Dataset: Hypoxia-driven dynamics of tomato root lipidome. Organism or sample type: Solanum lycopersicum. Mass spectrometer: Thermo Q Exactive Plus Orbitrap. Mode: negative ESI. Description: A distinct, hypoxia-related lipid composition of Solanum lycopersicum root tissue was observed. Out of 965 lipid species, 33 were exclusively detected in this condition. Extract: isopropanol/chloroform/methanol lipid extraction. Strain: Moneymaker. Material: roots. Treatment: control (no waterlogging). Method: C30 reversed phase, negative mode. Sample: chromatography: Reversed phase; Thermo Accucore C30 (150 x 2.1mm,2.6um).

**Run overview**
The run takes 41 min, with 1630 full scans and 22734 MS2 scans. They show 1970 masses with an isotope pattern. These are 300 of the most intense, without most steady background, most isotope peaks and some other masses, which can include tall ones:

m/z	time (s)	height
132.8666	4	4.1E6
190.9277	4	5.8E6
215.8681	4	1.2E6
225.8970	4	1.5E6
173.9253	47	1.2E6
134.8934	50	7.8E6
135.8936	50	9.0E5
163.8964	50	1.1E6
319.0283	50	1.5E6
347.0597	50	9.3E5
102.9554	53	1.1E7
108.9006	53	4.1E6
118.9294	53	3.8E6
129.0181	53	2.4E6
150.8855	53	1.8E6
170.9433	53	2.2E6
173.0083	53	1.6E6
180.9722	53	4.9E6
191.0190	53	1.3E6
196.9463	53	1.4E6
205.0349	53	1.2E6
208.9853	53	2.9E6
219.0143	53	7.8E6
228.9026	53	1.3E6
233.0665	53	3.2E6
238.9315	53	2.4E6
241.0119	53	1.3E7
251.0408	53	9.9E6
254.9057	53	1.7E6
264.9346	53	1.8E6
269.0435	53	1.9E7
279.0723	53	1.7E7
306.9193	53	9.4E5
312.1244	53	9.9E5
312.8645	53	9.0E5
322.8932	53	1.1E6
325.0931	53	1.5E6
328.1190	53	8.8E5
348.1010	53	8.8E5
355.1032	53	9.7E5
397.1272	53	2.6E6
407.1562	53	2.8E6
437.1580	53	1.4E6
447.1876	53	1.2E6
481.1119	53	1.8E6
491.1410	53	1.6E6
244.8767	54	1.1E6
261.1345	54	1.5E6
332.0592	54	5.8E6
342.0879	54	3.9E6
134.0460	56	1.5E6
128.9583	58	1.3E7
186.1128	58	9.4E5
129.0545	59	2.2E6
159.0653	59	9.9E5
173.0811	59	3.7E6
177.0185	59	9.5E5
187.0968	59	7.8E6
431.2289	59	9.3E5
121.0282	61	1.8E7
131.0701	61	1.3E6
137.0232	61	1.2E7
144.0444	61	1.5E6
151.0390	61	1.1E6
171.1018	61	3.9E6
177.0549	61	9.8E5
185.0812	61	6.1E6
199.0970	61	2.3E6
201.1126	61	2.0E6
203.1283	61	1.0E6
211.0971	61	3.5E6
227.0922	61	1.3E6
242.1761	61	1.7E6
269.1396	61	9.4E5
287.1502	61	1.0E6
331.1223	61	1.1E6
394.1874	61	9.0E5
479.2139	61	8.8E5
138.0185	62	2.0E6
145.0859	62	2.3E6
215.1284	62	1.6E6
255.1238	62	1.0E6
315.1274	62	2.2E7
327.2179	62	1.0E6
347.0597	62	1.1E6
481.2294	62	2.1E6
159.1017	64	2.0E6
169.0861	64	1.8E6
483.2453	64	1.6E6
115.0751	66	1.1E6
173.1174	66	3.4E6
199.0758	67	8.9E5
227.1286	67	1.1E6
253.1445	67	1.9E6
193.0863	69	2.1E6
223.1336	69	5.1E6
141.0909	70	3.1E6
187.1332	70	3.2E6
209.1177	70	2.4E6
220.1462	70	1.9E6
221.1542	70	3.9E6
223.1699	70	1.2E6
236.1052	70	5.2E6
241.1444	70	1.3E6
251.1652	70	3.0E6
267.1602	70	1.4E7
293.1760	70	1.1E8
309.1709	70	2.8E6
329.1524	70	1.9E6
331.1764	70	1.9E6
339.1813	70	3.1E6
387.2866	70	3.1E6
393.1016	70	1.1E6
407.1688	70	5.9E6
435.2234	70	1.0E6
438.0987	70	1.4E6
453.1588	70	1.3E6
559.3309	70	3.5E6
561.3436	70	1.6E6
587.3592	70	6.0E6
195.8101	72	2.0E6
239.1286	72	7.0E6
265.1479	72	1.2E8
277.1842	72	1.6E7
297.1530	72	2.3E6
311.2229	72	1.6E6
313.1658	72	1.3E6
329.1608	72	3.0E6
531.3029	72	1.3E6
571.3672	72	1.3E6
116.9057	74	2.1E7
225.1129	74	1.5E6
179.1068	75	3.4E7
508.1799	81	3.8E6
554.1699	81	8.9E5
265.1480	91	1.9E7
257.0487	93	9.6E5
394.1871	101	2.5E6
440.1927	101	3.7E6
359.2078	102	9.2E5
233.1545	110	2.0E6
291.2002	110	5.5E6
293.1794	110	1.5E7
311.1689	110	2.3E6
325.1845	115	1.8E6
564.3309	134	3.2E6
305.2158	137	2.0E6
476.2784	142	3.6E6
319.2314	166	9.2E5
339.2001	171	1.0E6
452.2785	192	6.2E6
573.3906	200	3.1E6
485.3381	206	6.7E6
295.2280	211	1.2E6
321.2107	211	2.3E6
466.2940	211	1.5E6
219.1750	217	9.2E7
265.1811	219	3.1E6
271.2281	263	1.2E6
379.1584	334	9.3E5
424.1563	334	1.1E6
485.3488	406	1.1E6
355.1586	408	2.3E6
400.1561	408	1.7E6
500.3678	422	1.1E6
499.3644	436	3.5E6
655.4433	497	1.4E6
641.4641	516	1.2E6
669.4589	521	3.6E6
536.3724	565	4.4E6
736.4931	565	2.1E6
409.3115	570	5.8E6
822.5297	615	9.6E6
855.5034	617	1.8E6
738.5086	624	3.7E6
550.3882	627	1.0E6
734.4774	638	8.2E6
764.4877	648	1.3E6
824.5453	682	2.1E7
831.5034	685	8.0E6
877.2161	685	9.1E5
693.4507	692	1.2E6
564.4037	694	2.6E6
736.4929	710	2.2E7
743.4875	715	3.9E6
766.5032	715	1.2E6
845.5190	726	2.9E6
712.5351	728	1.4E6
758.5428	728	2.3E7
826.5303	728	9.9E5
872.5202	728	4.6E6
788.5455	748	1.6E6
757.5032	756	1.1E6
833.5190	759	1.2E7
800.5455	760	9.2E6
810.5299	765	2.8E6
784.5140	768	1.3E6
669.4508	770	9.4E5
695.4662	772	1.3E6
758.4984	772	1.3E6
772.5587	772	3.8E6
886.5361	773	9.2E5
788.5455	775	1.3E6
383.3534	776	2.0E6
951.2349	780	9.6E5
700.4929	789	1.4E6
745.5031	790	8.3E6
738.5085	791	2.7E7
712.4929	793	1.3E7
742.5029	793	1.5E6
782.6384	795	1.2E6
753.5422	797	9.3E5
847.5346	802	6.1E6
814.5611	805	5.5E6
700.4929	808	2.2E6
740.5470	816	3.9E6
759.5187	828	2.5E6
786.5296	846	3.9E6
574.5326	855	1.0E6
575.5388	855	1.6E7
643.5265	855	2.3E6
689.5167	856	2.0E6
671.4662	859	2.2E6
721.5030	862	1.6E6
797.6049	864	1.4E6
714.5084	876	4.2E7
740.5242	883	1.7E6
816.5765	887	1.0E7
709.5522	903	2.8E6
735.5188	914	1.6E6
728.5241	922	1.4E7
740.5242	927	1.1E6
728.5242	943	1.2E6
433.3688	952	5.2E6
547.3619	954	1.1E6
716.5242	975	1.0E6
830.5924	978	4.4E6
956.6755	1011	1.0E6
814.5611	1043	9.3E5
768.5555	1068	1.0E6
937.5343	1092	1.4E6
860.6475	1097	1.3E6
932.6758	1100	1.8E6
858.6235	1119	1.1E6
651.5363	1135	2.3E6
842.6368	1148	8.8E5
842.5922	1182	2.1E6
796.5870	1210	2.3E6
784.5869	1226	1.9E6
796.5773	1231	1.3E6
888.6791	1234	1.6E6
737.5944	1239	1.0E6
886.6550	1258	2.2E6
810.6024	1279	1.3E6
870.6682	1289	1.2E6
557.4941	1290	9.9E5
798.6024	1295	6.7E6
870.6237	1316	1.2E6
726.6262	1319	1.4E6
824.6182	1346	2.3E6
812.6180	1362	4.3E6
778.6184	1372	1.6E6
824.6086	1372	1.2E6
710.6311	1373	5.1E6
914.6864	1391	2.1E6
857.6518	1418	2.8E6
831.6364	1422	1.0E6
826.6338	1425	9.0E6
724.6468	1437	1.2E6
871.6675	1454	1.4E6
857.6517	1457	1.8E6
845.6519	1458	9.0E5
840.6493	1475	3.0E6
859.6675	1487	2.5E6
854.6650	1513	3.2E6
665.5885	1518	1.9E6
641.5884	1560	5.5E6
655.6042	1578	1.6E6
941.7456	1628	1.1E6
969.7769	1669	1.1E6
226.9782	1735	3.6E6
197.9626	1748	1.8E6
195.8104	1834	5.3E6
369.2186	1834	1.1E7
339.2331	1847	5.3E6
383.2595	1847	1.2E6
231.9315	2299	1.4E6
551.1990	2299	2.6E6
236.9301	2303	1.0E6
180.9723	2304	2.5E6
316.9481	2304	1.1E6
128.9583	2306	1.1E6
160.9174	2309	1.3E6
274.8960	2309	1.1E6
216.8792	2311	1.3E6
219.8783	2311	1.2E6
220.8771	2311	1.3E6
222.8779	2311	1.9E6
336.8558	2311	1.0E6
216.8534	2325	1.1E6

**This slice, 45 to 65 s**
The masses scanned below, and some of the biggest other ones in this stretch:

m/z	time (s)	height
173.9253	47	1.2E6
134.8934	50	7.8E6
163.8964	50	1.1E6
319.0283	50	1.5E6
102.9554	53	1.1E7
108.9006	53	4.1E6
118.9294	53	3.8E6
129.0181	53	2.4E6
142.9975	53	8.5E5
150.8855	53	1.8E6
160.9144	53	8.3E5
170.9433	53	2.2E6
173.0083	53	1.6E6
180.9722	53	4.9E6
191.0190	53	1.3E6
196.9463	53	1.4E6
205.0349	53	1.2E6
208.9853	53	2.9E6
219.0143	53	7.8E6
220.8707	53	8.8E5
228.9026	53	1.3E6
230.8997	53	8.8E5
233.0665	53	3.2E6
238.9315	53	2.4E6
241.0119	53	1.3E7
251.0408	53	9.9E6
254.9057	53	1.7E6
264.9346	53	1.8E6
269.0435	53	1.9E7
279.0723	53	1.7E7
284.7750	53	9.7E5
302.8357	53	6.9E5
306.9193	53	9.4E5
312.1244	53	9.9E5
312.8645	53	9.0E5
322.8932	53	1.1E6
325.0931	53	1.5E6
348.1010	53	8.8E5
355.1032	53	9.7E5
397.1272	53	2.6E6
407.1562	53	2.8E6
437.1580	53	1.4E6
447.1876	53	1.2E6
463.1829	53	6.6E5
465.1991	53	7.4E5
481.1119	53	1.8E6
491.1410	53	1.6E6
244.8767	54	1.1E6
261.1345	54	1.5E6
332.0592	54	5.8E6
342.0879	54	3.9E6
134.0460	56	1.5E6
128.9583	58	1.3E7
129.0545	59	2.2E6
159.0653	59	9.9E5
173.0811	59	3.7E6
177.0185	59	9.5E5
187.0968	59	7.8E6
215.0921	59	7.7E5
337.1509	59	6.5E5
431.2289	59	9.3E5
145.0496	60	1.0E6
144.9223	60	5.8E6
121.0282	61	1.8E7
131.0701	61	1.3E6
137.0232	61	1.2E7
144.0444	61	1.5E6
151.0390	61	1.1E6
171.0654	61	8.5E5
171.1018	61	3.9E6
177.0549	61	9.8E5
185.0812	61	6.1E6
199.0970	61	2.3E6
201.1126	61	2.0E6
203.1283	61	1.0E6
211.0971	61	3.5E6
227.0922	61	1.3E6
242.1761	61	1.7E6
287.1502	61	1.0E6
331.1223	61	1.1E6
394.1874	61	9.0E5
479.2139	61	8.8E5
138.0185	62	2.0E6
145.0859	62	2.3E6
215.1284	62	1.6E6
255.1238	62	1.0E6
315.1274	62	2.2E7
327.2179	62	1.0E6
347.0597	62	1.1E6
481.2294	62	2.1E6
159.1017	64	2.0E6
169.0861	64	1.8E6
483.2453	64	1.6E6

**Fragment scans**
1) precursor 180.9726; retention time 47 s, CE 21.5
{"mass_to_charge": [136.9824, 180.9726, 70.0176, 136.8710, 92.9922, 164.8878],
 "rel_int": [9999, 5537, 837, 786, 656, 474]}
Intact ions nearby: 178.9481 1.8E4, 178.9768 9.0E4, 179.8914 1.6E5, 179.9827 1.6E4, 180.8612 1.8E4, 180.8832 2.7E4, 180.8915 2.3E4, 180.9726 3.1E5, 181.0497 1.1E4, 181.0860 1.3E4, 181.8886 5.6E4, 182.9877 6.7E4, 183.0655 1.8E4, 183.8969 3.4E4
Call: Likely inorganic or metal-containing ion.

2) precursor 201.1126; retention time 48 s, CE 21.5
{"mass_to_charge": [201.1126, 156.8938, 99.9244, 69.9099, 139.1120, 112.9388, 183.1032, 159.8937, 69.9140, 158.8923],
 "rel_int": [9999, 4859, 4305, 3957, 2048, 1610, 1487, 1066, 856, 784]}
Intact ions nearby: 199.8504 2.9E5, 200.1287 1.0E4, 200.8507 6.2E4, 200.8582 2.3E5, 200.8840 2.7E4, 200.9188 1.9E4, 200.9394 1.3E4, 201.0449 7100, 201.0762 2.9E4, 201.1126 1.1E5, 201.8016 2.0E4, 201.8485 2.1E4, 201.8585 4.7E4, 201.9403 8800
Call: Tentative composition C10H17O4-. A better scan would help confirm this. The spectrum may be mixed.

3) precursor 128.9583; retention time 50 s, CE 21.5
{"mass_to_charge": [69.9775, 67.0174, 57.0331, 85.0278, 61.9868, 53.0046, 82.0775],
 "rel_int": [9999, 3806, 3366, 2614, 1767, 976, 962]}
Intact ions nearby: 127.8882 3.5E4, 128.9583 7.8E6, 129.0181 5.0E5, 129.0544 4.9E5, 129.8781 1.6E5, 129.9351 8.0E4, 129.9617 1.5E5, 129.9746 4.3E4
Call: Likely inorganic or metal-containing ion. A better scan would help confirm this.

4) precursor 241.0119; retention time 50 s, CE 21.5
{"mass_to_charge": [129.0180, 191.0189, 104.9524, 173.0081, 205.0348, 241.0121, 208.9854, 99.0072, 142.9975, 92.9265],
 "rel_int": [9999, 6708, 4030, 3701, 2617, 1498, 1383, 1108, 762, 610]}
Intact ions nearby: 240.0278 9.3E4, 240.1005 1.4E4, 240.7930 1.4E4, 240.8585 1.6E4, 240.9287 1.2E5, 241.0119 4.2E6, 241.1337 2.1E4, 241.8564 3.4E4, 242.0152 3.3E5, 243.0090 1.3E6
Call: Neutral losses: CH4O to 208.9854, HCl to 205.0348.

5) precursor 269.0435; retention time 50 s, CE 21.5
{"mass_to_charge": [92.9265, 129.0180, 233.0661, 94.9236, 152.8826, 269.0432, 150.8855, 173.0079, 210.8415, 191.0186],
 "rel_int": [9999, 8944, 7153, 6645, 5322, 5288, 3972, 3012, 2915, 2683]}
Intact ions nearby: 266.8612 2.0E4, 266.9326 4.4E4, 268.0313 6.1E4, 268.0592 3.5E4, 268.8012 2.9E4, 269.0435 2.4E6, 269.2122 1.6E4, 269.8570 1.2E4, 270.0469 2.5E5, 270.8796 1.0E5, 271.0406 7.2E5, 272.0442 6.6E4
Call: Tentative composition C9H14ClO7-. Some main peaks are unassigned, so the spectrum may be mixed.

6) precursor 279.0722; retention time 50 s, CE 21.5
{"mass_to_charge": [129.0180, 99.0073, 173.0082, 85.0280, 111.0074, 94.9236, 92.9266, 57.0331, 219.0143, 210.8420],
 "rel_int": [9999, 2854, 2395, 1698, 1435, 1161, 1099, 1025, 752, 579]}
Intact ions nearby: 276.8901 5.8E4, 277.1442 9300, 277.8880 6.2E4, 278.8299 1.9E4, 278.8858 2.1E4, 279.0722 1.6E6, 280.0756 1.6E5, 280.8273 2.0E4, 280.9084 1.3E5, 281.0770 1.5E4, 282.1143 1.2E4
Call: Comes out with scan 5, and the two masses fit one molecule, C9H14O7, as [M+Cl]- there and [M+HCOO]- here. So this ion is probably C10H15O9-.

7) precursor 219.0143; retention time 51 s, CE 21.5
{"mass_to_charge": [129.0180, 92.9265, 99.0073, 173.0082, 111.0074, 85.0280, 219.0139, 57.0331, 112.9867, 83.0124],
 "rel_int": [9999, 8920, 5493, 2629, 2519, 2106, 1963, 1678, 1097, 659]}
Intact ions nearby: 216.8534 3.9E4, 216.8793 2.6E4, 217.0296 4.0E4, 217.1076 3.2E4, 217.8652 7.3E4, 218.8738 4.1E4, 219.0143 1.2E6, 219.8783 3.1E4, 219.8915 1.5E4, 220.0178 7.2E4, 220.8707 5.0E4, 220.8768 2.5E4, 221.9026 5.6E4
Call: Tentative composition C7H7O8-. Another ion of the same compound would help confirm this.

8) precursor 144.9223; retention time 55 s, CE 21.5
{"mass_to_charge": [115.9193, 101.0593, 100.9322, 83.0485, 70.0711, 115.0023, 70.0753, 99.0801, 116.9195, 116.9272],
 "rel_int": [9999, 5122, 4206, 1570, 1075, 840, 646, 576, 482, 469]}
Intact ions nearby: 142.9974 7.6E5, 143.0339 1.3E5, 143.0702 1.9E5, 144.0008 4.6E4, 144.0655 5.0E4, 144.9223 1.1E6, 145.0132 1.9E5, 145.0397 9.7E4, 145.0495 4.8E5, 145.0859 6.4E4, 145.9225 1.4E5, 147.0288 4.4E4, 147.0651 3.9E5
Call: Likely inorganic or metal-containing ion.

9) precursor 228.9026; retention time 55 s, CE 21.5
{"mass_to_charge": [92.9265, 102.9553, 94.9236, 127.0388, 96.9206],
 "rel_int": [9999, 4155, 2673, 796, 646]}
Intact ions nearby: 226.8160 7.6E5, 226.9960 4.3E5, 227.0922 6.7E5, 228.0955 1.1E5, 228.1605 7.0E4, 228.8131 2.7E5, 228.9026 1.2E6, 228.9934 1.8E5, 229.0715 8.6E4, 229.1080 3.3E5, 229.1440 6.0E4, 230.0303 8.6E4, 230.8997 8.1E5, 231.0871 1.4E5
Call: Likely inorganic or metal-containing ion.

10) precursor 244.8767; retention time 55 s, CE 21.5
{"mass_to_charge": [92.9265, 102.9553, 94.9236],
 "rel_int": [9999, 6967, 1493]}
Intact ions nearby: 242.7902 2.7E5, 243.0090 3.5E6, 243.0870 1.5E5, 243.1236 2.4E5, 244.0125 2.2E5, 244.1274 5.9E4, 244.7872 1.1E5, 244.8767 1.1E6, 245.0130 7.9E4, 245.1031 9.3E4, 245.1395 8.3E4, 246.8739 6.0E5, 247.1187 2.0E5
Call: Likely inorganic or metal-containing ion.

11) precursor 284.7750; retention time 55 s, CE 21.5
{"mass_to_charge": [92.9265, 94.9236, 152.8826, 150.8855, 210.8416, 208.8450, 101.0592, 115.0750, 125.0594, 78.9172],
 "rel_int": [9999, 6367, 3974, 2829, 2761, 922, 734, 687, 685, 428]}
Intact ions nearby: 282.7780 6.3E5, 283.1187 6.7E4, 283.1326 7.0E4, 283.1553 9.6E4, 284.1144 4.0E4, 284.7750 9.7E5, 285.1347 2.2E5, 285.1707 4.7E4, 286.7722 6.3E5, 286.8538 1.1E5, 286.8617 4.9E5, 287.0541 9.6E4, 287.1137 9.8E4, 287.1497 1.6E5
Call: Likely inorganic or metal-containing ion.

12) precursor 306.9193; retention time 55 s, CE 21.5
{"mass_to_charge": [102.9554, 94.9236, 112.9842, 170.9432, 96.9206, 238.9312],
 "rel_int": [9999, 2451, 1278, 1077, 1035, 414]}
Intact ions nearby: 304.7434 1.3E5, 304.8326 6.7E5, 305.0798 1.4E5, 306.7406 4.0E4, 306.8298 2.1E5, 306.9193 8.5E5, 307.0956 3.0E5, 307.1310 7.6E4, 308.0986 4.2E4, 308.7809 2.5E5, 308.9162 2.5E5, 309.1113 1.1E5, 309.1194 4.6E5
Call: Likely inorganic or metal-containing ion.

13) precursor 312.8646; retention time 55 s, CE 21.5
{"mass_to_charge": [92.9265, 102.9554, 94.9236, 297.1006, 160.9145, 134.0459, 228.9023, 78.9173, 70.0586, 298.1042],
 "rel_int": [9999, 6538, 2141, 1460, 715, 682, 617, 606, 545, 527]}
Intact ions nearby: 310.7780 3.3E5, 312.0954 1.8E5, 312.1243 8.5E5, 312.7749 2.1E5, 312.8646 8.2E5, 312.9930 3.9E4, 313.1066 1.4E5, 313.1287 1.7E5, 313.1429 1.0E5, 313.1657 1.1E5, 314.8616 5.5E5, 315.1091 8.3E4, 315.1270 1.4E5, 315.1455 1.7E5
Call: Likely inorganic or metal-containing ion. The spectrum may be mixed.

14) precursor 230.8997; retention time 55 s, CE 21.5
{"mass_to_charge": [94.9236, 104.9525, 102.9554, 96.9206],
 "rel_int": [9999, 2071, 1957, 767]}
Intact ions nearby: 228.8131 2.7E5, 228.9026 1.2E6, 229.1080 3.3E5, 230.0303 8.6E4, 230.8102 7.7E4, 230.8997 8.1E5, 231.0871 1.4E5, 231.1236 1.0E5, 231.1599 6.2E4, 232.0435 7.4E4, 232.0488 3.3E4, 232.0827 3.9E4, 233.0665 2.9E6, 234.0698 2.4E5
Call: Likely inorganic or metal-containing ion.

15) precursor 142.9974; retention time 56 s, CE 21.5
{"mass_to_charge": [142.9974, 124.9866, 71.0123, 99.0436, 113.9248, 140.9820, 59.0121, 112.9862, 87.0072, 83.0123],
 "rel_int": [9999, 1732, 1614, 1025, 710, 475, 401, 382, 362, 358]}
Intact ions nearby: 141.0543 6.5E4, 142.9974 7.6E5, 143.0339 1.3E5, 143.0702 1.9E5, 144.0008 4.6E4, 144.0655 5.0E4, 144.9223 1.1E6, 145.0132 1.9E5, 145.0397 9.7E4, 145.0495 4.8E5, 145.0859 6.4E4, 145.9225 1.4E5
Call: Neutral losses: H2O to 124.9866, CH2O to 112.9862.

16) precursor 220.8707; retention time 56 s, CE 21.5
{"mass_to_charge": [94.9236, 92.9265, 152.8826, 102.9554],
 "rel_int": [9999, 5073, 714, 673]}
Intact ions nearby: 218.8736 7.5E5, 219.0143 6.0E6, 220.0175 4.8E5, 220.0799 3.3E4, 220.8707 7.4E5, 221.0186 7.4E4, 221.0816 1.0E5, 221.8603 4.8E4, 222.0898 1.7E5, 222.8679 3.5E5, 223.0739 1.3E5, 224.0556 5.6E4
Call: Likely inorganic or metal-containing ion.

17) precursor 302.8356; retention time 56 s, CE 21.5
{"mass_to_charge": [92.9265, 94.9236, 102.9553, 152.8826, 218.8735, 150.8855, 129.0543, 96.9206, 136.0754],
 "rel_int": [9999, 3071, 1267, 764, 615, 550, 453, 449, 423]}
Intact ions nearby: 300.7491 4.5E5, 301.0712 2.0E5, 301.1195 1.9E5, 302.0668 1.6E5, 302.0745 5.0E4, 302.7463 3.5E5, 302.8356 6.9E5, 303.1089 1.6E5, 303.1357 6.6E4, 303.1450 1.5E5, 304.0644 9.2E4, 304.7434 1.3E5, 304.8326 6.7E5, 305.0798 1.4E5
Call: Likely inorganic or metal-containing ion. The spectrum may be mixed.

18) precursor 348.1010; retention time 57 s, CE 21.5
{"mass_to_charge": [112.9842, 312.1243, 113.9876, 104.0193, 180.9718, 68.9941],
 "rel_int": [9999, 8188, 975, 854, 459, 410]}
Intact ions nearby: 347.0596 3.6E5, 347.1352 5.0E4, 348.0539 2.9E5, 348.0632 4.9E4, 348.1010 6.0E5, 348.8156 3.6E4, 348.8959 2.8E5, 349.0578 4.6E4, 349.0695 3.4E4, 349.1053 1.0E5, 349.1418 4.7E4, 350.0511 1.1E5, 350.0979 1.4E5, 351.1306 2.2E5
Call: Composition C18H19ClNO4-; not identified further. Another ion of the same compound would help confirm this. Some main peaks are unassigned, so the spectrum may be mixed.

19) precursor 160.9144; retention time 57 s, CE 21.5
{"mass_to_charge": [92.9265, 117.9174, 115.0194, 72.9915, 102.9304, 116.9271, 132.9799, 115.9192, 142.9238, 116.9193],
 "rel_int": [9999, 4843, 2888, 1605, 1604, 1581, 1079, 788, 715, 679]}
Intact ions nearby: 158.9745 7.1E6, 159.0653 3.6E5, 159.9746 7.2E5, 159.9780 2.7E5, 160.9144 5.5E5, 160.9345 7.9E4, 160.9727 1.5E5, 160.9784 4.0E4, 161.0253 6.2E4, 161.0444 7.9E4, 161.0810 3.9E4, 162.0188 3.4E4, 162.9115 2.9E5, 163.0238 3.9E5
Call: Likely inorganic or metal-containing ion.

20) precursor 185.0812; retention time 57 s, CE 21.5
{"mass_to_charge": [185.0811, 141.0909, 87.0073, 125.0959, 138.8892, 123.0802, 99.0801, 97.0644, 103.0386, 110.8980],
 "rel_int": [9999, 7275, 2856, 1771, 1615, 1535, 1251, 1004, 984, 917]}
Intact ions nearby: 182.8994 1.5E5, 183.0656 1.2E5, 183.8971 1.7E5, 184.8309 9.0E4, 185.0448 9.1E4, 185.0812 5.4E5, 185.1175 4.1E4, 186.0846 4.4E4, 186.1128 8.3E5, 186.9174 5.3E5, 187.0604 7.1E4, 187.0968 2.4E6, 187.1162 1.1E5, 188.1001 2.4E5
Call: Likely formula C9H14O4 ([M-H]-, ion C9H13O4-).

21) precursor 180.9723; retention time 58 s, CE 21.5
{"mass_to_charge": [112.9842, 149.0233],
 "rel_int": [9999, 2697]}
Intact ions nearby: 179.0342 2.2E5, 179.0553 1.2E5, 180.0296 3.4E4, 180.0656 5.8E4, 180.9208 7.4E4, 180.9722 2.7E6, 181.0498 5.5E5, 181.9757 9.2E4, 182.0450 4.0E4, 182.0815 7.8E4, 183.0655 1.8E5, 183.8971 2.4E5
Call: Likely inorganic or metal-containing ion. A better scan would help confirm this.

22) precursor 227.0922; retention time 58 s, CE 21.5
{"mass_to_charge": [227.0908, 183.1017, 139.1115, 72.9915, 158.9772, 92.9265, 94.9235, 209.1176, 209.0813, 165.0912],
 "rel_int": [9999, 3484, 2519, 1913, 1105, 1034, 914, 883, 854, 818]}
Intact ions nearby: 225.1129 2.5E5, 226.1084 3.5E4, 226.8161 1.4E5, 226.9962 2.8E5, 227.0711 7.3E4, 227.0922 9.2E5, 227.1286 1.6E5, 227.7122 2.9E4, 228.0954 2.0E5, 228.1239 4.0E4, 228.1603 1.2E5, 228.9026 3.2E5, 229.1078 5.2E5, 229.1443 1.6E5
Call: Neutral losses: H2O to 209.0813, CO2 to 183.1017.

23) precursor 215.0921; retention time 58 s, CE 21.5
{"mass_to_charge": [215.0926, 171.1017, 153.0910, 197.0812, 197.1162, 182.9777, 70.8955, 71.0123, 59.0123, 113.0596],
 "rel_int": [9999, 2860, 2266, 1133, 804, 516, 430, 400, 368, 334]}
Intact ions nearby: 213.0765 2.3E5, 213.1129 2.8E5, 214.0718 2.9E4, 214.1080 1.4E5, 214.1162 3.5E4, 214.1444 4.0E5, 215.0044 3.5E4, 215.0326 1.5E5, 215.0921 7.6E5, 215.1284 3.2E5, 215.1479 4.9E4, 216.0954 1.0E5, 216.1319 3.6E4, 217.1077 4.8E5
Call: Tentative composition C10H15O5-.

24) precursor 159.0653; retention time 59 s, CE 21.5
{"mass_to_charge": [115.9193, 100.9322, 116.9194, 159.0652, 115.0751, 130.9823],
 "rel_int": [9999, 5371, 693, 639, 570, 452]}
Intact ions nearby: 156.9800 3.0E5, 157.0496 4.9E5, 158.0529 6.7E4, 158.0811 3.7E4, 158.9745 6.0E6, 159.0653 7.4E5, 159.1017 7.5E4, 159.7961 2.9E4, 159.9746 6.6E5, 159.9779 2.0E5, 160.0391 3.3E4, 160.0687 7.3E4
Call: Likely inorganic or metal-containing ion. The spectrum may be mixed.

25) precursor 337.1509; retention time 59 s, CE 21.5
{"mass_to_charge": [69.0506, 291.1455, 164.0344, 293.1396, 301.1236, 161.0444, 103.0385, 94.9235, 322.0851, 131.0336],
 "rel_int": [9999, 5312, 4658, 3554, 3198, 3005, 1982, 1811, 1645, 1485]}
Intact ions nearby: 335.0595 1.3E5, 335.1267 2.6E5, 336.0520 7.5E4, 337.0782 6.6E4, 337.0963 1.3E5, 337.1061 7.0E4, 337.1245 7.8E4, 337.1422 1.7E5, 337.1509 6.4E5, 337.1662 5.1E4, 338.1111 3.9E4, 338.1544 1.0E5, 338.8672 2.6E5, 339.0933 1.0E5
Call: Tentative composition C14H25O9-. A better scan would help confirm this. Some main peaks are unassigned, so the spectrum may be mixed.

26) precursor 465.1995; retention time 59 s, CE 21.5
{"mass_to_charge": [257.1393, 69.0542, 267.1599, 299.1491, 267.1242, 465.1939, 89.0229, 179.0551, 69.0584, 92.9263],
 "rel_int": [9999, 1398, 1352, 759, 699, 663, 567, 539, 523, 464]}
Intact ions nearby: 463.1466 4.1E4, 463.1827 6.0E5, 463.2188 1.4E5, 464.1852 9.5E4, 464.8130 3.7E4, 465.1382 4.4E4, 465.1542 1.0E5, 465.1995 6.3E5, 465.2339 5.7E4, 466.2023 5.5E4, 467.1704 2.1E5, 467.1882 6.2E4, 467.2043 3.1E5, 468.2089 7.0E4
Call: Tentative composition C20H33O12-.
Annotated peaks:
- 257.1393: C13H21O5-
- 267.1242: C14H19O5-
- 267.1599: C15H23O4-
- 299.1491: C15H23O6-
- 465.1939: C20H33O12- precursor

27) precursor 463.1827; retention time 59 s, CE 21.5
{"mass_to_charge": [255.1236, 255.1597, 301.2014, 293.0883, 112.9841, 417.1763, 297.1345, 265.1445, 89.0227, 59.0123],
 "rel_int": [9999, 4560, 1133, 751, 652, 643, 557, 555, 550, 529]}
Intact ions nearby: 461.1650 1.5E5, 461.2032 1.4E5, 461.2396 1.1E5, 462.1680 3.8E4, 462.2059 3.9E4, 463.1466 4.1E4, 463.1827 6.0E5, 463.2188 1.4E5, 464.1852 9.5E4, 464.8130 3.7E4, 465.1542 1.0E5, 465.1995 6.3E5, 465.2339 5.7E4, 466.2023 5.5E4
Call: Tentative composition C20H31O12-.
Annotated peaks:
- 255.1236: C13H19O5-
- 255.1597: C14H23O4-
- 265.1445: C15H21O4-
- 293.0883: C11H17O9-
- 297.1345: C15H21O6-
- 301.2014: C16H29O5-
- 417.1763: C19H29O10-

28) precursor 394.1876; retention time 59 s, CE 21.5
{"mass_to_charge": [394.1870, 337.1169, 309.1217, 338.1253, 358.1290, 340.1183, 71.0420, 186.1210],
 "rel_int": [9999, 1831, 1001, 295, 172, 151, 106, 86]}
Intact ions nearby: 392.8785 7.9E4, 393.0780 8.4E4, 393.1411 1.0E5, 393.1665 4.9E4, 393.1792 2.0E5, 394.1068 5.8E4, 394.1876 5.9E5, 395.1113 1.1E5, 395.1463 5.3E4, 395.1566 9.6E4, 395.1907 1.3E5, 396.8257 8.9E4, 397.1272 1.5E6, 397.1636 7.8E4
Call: Neutral losses: C4H8 to 338.1253. Tentative formulas, best first: C20H28NO7-, score 0.81.

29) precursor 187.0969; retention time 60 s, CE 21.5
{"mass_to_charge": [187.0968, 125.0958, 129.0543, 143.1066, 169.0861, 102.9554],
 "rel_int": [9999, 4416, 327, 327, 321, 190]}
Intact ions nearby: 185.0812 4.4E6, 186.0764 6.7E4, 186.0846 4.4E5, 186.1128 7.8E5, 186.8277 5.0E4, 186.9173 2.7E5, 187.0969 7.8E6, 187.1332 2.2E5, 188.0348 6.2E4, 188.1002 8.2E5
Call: Likely formula C9H16O4 ([M-H]-, ion C9H15O4-).

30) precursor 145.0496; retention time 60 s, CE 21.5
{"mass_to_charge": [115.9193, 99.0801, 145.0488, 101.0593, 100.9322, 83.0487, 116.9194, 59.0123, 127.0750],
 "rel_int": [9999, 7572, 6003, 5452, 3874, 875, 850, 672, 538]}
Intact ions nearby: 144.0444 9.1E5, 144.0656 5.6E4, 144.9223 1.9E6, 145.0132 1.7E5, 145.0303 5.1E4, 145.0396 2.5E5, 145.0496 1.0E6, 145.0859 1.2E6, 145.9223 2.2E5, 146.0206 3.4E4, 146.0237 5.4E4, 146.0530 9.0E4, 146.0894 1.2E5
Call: Likely inorganic or metal-containing ion. A better scan would help confirm this. The spectrum may be mixed.

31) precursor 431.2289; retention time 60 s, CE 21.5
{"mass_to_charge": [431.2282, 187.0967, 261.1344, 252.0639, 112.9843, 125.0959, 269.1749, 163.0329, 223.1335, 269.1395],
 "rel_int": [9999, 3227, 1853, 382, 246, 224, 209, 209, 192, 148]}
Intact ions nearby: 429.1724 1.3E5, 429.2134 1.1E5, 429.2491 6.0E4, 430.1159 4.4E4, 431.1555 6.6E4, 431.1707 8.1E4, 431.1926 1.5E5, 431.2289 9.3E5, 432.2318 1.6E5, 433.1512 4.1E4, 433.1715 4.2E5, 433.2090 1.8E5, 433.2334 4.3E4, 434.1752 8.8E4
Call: Tentative composition C21H35O9-. Another ion of the same compound would help confirm this.
Annotated peaks:
- 187.0967: C9H15O4-
- 223.1335: C13H19O3-
- 261.1344: C12H21O6-
- 269.1395: C14H21O5-
- 269.1749: C15H25O4-
- 431.2282: C21H35O9- precursor

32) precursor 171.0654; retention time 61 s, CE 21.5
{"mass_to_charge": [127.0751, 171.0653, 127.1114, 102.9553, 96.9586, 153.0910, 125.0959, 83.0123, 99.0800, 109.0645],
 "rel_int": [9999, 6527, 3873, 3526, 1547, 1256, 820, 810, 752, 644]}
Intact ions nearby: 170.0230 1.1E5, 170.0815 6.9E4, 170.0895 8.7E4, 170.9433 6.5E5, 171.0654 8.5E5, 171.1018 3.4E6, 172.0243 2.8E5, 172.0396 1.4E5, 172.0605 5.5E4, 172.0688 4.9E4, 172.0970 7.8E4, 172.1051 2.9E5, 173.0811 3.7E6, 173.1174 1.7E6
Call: Tentative composition C8H11O4-. The spectrum may be mixed.

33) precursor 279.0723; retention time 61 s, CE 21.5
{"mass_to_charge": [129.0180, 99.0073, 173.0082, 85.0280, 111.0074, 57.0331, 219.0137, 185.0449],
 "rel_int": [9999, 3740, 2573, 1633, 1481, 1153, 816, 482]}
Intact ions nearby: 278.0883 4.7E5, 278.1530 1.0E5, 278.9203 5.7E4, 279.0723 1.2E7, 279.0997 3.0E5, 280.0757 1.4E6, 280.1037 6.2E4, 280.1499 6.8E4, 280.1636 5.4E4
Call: Appears at about the same time as scan 5, and together they fit one molecule, C9H14O7, as [M+Cl]- there and [M+HCOO]- here. The ion is then C10H15O9-.

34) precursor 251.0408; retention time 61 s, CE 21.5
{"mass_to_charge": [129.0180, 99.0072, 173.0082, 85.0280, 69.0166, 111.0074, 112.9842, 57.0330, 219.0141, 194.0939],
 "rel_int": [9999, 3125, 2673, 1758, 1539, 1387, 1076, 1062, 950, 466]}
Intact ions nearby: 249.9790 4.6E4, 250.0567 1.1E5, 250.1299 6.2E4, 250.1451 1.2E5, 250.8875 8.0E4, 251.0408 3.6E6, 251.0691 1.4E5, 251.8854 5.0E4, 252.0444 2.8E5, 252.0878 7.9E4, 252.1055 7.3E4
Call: Composition C8H11O9-; not identified further.

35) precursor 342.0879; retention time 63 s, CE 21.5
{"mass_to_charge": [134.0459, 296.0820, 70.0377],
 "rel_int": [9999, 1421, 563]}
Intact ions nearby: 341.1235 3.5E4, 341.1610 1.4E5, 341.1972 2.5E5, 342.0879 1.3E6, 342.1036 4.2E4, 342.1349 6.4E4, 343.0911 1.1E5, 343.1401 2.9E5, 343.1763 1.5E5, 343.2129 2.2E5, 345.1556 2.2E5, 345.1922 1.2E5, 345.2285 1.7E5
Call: Composition C12H16N5O5S-; not identified further.
Annotated peaks:
- 134.0459: C4H8NO4-
- 296.0820: C11H14N5O3S-

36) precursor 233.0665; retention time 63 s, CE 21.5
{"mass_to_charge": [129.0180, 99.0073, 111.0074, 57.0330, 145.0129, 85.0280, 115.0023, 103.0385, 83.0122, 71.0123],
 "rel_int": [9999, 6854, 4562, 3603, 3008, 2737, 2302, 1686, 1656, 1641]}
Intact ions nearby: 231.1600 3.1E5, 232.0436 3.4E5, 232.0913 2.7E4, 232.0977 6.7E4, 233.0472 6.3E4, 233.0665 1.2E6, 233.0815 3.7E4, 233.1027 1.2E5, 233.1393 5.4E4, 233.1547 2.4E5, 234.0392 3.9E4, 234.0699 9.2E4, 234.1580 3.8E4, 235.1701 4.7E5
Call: This mass peaks at the same time as that of scan 5, and the two masses fit one molecule, C9H14O7, as [M+Cl]- there and [M-H]- here. That would make the ion C9H13O7-.

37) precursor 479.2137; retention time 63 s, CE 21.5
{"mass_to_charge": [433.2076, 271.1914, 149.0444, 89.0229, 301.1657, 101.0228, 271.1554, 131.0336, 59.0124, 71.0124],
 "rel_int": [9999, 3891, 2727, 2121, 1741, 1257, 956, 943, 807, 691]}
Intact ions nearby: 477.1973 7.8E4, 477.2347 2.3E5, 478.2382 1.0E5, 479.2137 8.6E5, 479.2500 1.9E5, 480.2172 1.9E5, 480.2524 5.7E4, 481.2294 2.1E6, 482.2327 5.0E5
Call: Composition C21H35O12-; not identified further.
Annotated peaks:
- 271.1554: C14H23O5-
- 271.1914: C15H27O4-
- 301.1657: C15H25O6-
- 433.2076: C20H33O10-

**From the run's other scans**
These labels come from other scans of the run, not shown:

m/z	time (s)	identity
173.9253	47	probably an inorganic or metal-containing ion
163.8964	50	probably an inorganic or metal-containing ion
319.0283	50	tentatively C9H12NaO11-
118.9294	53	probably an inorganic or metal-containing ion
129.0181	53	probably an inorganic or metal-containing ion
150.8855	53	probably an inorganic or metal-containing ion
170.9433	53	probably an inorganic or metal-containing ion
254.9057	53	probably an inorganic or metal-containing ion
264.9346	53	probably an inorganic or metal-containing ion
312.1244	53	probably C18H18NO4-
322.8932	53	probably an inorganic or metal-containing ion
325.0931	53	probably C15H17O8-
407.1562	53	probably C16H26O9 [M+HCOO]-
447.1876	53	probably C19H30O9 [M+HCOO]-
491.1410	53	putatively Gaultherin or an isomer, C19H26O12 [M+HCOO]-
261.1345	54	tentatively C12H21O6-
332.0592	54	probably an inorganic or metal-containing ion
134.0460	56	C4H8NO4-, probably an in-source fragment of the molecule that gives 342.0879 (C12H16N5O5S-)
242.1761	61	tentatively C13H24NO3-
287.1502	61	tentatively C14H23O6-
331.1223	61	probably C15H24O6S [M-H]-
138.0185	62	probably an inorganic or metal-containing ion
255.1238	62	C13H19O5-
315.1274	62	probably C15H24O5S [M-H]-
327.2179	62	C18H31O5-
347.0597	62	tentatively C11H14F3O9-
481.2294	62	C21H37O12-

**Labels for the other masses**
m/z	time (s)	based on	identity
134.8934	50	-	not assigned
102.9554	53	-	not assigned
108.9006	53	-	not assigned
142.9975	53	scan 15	not assigned
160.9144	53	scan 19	probably an inorganic or metal-containing ion
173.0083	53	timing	probably an in-source fragment of the molecule that gives 251.0408 (C7H10O7)
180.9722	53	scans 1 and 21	probably an inorganic or metal-containing ion
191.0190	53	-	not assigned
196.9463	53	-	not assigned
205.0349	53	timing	probably [M-H]- of the molecule that gives 251.0408 (C7H10O7)
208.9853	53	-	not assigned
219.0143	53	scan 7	tentatively C7H7O8-
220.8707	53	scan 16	probably an inorganic or metal-containing ion
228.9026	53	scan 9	probably an inorganic or metal-containing ion
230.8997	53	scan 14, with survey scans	probably an isotope peak of 228.9026
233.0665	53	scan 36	probably C9H14O7 [M-H]-
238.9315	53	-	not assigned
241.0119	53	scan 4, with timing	probably [M+Cl]- of the molecule that gives 251.0408 (C7H10O7)
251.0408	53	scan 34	probably C8H11O9-, which with 205.0349, 241.0119 and 173.0083 fits [M+HCOO]- of C7H10O7
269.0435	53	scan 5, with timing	probably [M+Cl]- of the molecule that gives 233.0665 (C9H14O7)
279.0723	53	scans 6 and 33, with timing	probably [M+HCOO]- of the molecule that gives 233.0665 (C9H14O7)
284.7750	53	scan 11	probably an inorganic or metal-containing ion
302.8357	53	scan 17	probably an inorganic or metal-containing ion
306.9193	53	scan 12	probably an inorganic or metal-containing ion
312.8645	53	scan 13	probably an inorganic or metal-containing ion
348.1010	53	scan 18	probably C18H19ClNO4- (the spectrum may be mixed)
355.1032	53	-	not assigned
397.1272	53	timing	probably [M+Cl]- of the molecule that gives 407.1562 (C16H26O9)
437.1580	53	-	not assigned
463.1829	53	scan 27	tentatively C20H31O12-
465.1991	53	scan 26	tentatively C20H33O12-
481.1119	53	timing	probably [M+Cl]- of the molecule that gives 491.1410 (putatively Gaultherin or an isomer)
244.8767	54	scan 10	probably an inorganic or metal-containing ion
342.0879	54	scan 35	C12H16N5O5S-
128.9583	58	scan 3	probably an inorganic or metal-containing ion
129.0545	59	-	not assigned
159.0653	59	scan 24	probably an inorganic or metal-containing ion
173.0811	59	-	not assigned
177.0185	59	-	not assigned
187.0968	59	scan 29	probably C9H16O4 [M-H]-
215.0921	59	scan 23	tentatively C10H15O5-
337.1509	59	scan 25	tentatively C14H25O9- (the spectrum may be mixed)
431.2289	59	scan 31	tentatively C21H35O9-
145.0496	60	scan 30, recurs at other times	probably an inorganic or metal-containing ion (perhaps background, or a peak's tail)
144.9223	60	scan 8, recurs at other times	probably an inorganic or metal-containing ion (perhaps background, or a peak's tail)
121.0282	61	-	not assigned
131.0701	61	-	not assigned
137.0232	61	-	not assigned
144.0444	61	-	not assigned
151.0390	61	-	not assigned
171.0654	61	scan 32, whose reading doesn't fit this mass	not assigned
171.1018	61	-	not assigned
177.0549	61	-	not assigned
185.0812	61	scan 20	probably C9H14O4 [M-H]-
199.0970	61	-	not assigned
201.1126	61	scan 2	tentatively C10H17O4- (the spectrum may be mixed)
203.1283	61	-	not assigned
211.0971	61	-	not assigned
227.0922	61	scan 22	not assigned
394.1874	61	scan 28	not assigned
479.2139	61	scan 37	C21H35O12-
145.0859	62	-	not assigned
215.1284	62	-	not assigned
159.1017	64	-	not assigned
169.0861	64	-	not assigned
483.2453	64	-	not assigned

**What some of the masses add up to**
- At 53 s, 2 masses probably come from one molecule, putatively Gaultherin or an isomer (C19H26O12): 491.1410 [M+HCOO]- and 481.1119 [M+Cl]-.
- At 53 s, 3 masses probably come from one molecule, C9H14O7: 233.0665 [M-H]-, 279.0723 [M+HCOO]- and 269.0435 [M+Cl]-.
- At 53 s, 2 masses probably come from one molecule, C16H26O9: 407.1562 [M+HCOO]- and 397.1272 [M+Cl]-.
- At 53 s, 4 masses probably come from one molecule, C7H10O7: 251.0408 [M+HCOO]-, 205.0349 [M-H]-, 241.0119 [M+Cl]- and 173.0083 fragment.